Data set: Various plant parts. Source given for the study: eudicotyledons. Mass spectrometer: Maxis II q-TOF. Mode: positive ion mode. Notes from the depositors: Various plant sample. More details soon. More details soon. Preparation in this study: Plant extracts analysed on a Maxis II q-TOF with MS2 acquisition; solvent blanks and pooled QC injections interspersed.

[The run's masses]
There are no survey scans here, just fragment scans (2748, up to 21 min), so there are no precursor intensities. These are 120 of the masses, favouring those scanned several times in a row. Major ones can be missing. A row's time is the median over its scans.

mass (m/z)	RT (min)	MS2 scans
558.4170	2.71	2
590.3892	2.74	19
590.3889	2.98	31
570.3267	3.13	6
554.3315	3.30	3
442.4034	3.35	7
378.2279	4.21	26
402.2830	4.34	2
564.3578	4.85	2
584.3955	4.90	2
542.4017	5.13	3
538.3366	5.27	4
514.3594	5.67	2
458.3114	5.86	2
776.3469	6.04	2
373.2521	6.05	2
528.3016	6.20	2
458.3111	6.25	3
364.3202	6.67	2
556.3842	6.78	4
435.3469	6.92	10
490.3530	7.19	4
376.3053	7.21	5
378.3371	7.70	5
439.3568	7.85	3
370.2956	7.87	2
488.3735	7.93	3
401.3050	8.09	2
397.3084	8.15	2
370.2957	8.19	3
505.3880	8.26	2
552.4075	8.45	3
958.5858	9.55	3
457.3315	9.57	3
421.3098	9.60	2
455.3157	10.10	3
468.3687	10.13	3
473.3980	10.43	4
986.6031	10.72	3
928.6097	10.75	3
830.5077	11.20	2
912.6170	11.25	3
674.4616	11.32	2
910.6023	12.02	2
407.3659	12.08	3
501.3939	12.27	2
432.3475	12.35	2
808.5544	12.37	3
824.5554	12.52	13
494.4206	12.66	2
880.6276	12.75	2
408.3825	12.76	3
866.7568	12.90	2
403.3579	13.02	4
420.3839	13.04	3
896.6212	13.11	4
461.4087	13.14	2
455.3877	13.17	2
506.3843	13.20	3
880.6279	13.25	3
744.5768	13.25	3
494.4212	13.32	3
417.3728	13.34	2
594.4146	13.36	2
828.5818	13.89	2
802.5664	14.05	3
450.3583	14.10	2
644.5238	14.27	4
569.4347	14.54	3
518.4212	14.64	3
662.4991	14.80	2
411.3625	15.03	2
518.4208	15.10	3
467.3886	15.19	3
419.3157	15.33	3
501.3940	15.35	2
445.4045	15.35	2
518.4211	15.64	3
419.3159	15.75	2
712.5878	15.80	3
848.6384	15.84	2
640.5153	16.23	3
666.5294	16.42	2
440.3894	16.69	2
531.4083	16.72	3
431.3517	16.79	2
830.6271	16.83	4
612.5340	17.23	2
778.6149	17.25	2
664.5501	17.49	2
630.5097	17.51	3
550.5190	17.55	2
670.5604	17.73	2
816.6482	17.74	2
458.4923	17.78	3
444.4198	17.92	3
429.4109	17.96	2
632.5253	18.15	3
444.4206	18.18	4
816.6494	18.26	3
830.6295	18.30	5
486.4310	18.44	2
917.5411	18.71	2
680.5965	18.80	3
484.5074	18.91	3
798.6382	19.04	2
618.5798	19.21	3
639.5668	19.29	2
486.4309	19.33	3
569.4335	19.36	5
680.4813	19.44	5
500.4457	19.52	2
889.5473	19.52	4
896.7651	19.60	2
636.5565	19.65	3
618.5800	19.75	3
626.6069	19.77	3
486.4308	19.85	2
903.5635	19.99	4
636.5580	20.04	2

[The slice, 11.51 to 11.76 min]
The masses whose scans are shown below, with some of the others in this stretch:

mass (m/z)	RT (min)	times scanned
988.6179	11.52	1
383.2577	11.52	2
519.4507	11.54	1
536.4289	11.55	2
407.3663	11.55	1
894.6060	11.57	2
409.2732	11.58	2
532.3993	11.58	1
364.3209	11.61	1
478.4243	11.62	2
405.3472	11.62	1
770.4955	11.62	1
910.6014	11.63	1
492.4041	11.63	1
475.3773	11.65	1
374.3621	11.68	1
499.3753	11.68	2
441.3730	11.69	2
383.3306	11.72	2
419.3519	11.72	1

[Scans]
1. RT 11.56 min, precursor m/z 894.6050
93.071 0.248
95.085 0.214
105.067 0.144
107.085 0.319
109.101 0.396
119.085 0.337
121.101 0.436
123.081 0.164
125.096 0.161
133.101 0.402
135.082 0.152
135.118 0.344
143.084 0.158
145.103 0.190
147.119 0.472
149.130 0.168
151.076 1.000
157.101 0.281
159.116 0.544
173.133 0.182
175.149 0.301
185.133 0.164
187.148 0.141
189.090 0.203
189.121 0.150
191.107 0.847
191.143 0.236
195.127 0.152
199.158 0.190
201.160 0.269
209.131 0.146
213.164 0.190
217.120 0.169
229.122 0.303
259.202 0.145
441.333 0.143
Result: Fragments with one fitting formula: 173.133 C13H17+, 157.101 C12H13+, 151.076 C9H11O2+, 125.096 C8H13O+, 119.085 C9H11+, 109.101 C8H13+, 107.085 C8H11+, 95.085 C7H11+. No formula scored well. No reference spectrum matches.

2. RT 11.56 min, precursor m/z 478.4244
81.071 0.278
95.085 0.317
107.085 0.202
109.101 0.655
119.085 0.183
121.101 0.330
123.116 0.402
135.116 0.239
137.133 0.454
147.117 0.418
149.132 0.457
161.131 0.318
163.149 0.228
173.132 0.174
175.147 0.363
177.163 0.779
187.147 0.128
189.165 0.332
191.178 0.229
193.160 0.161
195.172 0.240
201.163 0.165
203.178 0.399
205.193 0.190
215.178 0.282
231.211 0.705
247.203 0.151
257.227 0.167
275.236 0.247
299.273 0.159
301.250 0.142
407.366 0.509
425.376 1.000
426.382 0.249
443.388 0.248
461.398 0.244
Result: Ion formula C30H56NO3+; adduct and structure open. Estimated probability 0.96.
Chance of each structure for C30H52O3 [M+NH4]+: Protopanaxadiol, CC(C)=CCCC(C)(O)C1CCC2(C)C1C(O)CC1C3(C)CCC(O)C(C)(C)C3CCC12C (0.25) | other (0.75)
Fragment ions: 95.085 C7H11+ | 107.085 C8H11+ | 109.101 C8H13+ | 119.085 C9H11+ | 137.133 C10H17+ | 173.132 C13H17+ | 189.165 C14H21+ | 201.163 C15H21+ | 231.211 C17H27+ | 257.227 C19H29+ | 275.236 C19H31O+ | 407.366 C30H47+ | 425.376 C30H49O+ loss of 2 H2O + NH3 | 443.388 C30H51O2+ loss of H2O + NH3 | 461.398 C30H53O3+ loss of NH3

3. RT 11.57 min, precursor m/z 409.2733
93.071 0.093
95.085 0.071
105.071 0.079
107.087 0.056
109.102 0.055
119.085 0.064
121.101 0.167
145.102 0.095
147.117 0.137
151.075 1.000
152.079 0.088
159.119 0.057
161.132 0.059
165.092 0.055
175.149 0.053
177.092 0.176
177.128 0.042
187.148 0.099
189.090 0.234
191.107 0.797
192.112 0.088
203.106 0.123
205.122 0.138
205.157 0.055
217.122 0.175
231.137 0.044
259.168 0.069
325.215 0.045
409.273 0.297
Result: Ion formula C27H37O3+; adduct and structure open. Estimated probability 0.99. Class: Prenol lipids.
Fragment ions: 93.071 C7H9+ | 95.085 C7H11+ | 109.102 C8H13+ | 119.085 C9H11+ | 145.102 C11H13+ | 151.075 C9H11O2+ | 165.092 C10H13O2+ | 177.128 C12H17O+ | 187.148 C14H19+ | 189.090 C12H13O2+ | 191.107 C12H15O2+ | 203.106 C13H15O2+ | 205.122 C13H17O2+ | 217.122 C14H17O2+ loss of C13H20O | 231.137 C15H19O2+ loss of C12H18O | 325.215 C22H29O2+ loss of C5H8O | 409.273 C27H37O3+ (precursor)

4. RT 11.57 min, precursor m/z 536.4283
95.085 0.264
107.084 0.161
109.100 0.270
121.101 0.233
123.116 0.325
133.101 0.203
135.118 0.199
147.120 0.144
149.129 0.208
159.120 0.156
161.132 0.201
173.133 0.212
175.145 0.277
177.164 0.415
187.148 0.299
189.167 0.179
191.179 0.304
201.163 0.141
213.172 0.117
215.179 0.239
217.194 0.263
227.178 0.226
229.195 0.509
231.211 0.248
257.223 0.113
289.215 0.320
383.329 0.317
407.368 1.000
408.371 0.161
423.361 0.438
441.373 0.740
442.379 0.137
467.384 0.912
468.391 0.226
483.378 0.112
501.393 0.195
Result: Neutral losses: H2O + NH3 to 501.393. Fragments with one fitting formula: 173.133 C13H17+, 109.100 C8H13+, 95.085 C7H11+. No formula scored well. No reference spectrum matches.

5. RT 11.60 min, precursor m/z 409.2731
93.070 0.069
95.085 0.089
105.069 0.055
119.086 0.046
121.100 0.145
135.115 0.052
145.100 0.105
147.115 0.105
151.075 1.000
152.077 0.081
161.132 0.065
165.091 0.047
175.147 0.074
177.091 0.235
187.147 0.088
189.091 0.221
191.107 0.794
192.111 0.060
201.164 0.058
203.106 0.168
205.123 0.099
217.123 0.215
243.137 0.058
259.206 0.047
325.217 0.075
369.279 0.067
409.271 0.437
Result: Ion formula C27H37O3+; adduct and structure open. Estimated probability 0.99.
Fragment ions: 93.070 C7H9+ | 95.085 C7H11+ | 119.086 C9H11+ | 145.100 C11H13+ | 151.075 C9H11O2+ | 165.091 C10H13O2+ | 177.091 C11H13O2+ | 189.091 C12H13O2+ | 191.107 C12H15O2+ | 201.164 C15H21+ | 203.106 C13H15O2+ | 205.123 C13H17O2+ | 217.123 C14H17O2+ loss of C13H20O | 243.137 C16H19O2+ loss of C11H18O | 259.206 C18H27O+ loss of C9H10O2 | 325.217 C22H29O2+ loss of C5H8O | 409.271 C27H37O3+ (precursor)

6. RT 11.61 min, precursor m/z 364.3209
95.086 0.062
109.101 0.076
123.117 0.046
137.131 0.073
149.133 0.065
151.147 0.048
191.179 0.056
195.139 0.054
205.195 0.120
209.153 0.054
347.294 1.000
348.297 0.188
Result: Formula C23H41NO2 ([M+H]+), rings plus double bonds: 4. No structure assigned.
Fragment ions: 95.086 C7H11+ | 109.101 C8H13+ | 151.147 C11H19+ | 191.179 C14H23+ loss of C9H19NO2 | 195.139 C12H19O2+ loss of C11H23N | 205.195 C15H25+ loss of C8H17NO2 | 209.153 C13H21O2+ loss of C10H21N | 347.294 C23H39O2+ loss of NH3

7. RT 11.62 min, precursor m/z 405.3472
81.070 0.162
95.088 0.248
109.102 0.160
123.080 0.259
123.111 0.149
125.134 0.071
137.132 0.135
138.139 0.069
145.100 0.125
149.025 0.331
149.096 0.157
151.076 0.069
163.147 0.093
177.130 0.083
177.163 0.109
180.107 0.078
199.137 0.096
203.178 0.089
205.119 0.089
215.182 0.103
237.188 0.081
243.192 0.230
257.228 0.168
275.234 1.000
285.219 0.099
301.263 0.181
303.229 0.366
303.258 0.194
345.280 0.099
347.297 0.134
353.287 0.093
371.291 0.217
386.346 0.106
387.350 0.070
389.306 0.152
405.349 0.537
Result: Fragments with one fitting formula: 151.076 C9H11O2+, 149.096 C10H13O+, 81.070 C6H9+. No formula scored well. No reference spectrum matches.

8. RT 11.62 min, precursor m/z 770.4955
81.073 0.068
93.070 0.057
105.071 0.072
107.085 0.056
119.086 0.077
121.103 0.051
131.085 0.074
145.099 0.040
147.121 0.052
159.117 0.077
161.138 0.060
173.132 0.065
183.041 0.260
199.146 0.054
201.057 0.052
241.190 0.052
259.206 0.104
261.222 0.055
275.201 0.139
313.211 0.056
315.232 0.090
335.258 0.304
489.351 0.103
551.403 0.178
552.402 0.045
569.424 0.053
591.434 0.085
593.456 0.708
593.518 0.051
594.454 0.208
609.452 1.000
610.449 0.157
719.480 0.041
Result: Fragments with one fitting formula: 173.132 C13H17+, 131.085 C10H11+, 119.086 C9H11+, 107.085 C8H11+, 105.071 C8H9+, 93.070 C7H9+. No formula scored well. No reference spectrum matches.

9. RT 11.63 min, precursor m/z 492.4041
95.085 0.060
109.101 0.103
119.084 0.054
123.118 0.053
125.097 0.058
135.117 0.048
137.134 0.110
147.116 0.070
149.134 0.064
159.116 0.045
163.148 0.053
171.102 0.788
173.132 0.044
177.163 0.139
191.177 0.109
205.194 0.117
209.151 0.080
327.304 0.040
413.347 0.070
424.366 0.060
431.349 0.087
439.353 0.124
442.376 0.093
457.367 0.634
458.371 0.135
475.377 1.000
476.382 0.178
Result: Likely formula C30H50O4 ([M+NH4]+, ion C30H54NO4+). Estimated probability 0.97.
Fragment ions: 95.085 C7H11+ | 109.101 C8H13+ | 171.102 C9H15O3+ | 173.132 C13H17+ | 177.163 C13H21+ | 205.194 C15H25+ | 327.304 C24H39+ loss of C6H15NO4 | 457.367 C30H49O3+ loss of H2O + NH3 | 475.377 C30H51O4+ loss of NH3

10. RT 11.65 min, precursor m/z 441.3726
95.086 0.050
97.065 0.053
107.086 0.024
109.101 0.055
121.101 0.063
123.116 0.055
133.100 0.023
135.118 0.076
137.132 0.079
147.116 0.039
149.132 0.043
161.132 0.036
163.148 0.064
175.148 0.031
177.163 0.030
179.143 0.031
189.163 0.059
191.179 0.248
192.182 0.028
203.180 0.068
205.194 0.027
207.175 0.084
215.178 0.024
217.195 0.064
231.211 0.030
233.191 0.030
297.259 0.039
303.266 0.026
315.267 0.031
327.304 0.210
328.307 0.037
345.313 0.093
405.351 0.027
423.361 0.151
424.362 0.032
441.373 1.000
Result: Ion formula C30H49O2+; adduct and structure open. Estimated probability 1.00.
Fragment ions: 95.086 C7H11+ | 97.065 C6H9O+ | 107.086 C8H11+ | 109.101 C8H13+ | 137.132 C10H17+ | 177.163 C13H21+ | 179.143 C12H19O+ | 189.163 C14H21+ | 191.179 C14H23+ | 207.175 C14H23O+ | 217.195 C16H25+ | 231.211 C17H27+ | 233.191 C16H25O+ | 315.267 C22H35O+ loss of C8H14O | 327.304 C24H39+ loss of C6H10O2 | 405.351 C30H45+ loss of 2 H2O | 423.361 C30H47O+ loss of H2O | 441.373 C30H49O2+ (precursor)

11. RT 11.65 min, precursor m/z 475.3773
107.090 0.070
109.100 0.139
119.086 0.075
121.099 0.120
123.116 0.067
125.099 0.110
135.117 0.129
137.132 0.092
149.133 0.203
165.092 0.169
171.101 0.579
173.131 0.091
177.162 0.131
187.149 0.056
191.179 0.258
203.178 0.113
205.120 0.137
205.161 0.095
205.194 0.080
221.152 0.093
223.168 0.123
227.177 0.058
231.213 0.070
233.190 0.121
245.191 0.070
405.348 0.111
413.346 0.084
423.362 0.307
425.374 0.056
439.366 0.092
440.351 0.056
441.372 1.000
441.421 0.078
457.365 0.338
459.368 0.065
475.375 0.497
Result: Ion formula C30H51O4+; adduct and structure open.

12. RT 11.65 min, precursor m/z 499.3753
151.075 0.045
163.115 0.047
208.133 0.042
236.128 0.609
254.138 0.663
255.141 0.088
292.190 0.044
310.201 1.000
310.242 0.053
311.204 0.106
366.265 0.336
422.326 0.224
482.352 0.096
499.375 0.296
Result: Formula candidates: C27H51N2O6+, score 0.74. Under C27H51N2O6+: assigned product ions: 422.326 C25H44NO4+, 366.265 C21H36NO4+, 310.201 C17H28NO4+, 254.138 C13H20NO4+, 236.128 C13H18NO3+, 208.133 C12H18NO2+, 151.075 C9H11O2+. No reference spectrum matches.

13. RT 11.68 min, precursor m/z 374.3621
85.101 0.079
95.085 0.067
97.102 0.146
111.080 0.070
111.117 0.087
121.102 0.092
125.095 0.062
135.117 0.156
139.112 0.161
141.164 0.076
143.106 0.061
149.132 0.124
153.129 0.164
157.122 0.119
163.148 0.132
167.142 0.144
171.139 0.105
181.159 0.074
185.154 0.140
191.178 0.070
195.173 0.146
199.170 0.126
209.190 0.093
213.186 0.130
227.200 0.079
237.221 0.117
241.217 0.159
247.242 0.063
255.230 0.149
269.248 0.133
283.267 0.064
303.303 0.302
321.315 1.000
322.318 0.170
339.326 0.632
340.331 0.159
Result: Likely formula C22H44O3 ([M+NH4]+, ion C22H48NO3+). Estimated probability 0.92. Class: Fatty Acyls.
Fragment ions: 85.101 C6H13+ | 95.085 C7H11+ | 111.080 C7H11O+ | 111.117 C8H15+ | 139.112 C9H15O+ | 141.164 C10H21+ | 143.106 C8H15O2+ | 157.122 C9H17O2+ | 167.142 C11H19O+ | 171.139 C10H19O2+ | 181.159 C12H21O+ | 185.154 C11H21O2+ | 199.170 C12H23O2+ | 321.315 C22H41O+ loss of 2 H2O + NH3 | 339.326 C22H43O2+ loss of H2O + NH3

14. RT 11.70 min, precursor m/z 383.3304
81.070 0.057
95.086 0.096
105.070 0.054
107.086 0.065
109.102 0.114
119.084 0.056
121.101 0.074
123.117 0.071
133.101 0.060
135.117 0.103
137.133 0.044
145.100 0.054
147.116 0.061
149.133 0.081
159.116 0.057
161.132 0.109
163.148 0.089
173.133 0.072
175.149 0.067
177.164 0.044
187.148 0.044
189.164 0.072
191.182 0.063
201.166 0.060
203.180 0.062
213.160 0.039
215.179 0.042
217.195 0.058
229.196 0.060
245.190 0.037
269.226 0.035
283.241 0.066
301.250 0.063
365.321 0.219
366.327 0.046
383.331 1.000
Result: Ion formula C27H43O+; adduct and structure open. Estimated probability 1.00.
Fragment ions: 81.070 C6H9+ | 95.086 C7H11+ | 105.070 C8H9+ | 107.086 C8H11+ | 137.133 C10H17+ | 173.133 C13H17+ | 177.164 C13H21+ | 187.148 C14H19+ loss of C13H24O | 189.164 C14H21+ loss of C13H22O | 215.179 C16H23+ loss of C11H20O | 217.195 C16H25+ loss of C11H18O | 245.190 C17H25O+ loss of C10H18 | 269.226 C20H29+ loss of C7H14O | 283.241 C21H31+ loss of C6H12O | 365.321 C27H41+ loss of H2O | 383.331 C27H43O+ (precursor)

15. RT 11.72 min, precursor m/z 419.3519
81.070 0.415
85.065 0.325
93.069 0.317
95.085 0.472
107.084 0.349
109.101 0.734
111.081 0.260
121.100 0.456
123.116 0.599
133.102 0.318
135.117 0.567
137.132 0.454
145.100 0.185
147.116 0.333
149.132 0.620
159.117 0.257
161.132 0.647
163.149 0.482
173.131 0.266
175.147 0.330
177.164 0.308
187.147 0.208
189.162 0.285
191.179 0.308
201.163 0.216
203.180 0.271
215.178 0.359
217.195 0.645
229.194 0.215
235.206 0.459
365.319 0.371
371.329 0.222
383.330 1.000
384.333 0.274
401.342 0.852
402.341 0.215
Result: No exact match. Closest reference: 5beta-Cholestane-3alpha,7alpha,26-triol, CC(CO)CCCC(C)C1CCC2C3C(O)CC4CC(O)CCC4(C)C3CCC12C ([M+H-H2O]+ 403.3571), shifted by +15.9949 (+O). 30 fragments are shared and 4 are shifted. That gives C27H47O3+. Most simply an extra oxygen (hydroxylated or oxidized form), position undetermined. The formula is firmer than the structure.
Fragment ions: 95.085 C7H11+ | 109.101 C8H13+ | 111.081 C7H11O+ | 137.132 C10H17+ | 177.164 C13H21+ | 187.147 C14H19+ | 191.179 C14H23+ | 201.163 C15H21+ | 217.195 C16H25+ | 229.194 C17H25+ loss of C10H22O3 | 235.206 C16H27O+ loss of C11H20O2 | 383.330 C27H43O+ loss of 2 H2O | 401.342 C27H45O2+ loss of H2O

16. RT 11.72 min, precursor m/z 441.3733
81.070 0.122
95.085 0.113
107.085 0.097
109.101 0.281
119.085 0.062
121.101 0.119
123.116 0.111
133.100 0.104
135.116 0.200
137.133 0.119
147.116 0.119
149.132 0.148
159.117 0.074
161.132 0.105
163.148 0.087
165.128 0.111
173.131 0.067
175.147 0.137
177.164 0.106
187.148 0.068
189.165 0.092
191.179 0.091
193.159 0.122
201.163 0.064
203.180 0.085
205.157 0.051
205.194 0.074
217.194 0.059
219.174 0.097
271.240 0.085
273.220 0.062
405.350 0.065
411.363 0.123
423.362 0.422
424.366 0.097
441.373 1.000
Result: Ion formula C30H49O2+; adduct and structure open. Estimated probability 1.00.
Fragment ions: 81.070 C6H9+ | 95.085 C7H11+ | 107.085 C8H11+ | 109.101 C8H13+ | 119.085 C9H11+ | 137.133 C10H17+ | 165.128 C11H17O+ | 177.164 C13H21+ | 187.148 C14H19+ | 189.165 C14H21+ | 191.179 C14H23+ | 193.159 C13H21O+ | 201.163 C15H21+ | 205.194 C15H25+ | 217.194 C16H25+ | 219.174 C15H23O+ | 405.350 C30H45+ loss of 2 H2O | 411.363 C29H47O+ loss of CH2O | 423.362 C30H47O+ loss of H2O | 441.373 C30H49O2+ (precursor)

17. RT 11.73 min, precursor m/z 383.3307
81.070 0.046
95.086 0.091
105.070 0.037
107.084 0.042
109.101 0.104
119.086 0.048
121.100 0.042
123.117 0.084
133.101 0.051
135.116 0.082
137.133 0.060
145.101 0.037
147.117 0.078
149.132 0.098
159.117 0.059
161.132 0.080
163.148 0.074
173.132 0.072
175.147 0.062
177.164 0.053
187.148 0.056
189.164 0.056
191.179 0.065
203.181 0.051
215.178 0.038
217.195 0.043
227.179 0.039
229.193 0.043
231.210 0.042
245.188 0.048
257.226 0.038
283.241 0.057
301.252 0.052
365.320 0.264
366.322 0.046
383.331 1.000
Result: Ion formula C27H43O+; adduct and structure open. Estimated probability 1.00.
Fragment ions: 81.070 C6H9+ | 95.086 C7H11+ | 105.070 C8H9+ | 109.101 C8H13+ | 119.086 C9H11+ | 137.133 C10H17+ | 145.101 C11H13+ | 173.132 C13H17+ | 177.164 C13H21+ | 187.148 C14H19+ loss of C13H24O | 189.164 C14H21+ loss of C13H22O | 191.179 C14H23+ loss of C13H20O | 217.195 C16H25+ loss of C11H18O | 227.179 C17H23+ loss of C10H20O | 231.210 C17H27+ loss of C10H16O | 257.226 C19H29+ loss of C8H14O | 283.241 C21H31+ loss of C6H12O | 301.252 C21H33O+ loss of C6H10 | 365.320 C27H41+ loss of H2O | 383.331 C27H43O+ (precursor)

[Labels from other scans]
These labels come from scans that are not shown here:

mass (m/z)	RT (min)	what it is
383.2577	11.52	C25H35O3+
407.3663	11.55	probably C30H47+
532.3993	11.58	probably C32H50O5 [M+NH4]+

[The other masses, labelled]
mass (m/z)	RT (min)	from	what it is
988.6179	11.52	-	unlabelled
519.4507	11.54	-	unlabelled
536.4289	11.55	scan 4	unlabelled
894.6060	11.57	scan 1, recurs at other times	unlabelled (perhaps background, or a peak's tail)
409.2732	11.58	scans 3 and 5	C27H37O3+
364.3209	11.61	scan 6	probably C23H41NO2 [M+H]+
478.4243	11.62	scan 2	C30H56NO3+
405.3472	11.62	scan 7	unlabelled
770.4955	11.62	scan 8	unlabelled
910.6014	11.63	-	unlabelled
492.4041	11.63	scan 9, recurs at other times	probably C30H50O4 [M+NH4]+ (perhaps background, or a peak's tail)
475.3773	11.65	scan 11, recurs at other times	probably C30H51O4+ (perhaps background, or a peak's tail)
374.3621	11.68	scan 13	probably C22H44O3 [M+NH4]+
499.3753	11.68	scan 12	unlabelled
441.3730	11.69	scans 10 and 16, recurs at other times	C30H49O2+ (perhaps background, or a peak's tail)
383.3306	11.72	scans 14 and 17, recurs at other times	C27H43O+ (perhaps background, or a peak's tail)
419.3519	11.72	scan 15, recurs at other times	C27H47O3+ (perhaps background, or a peak's tail)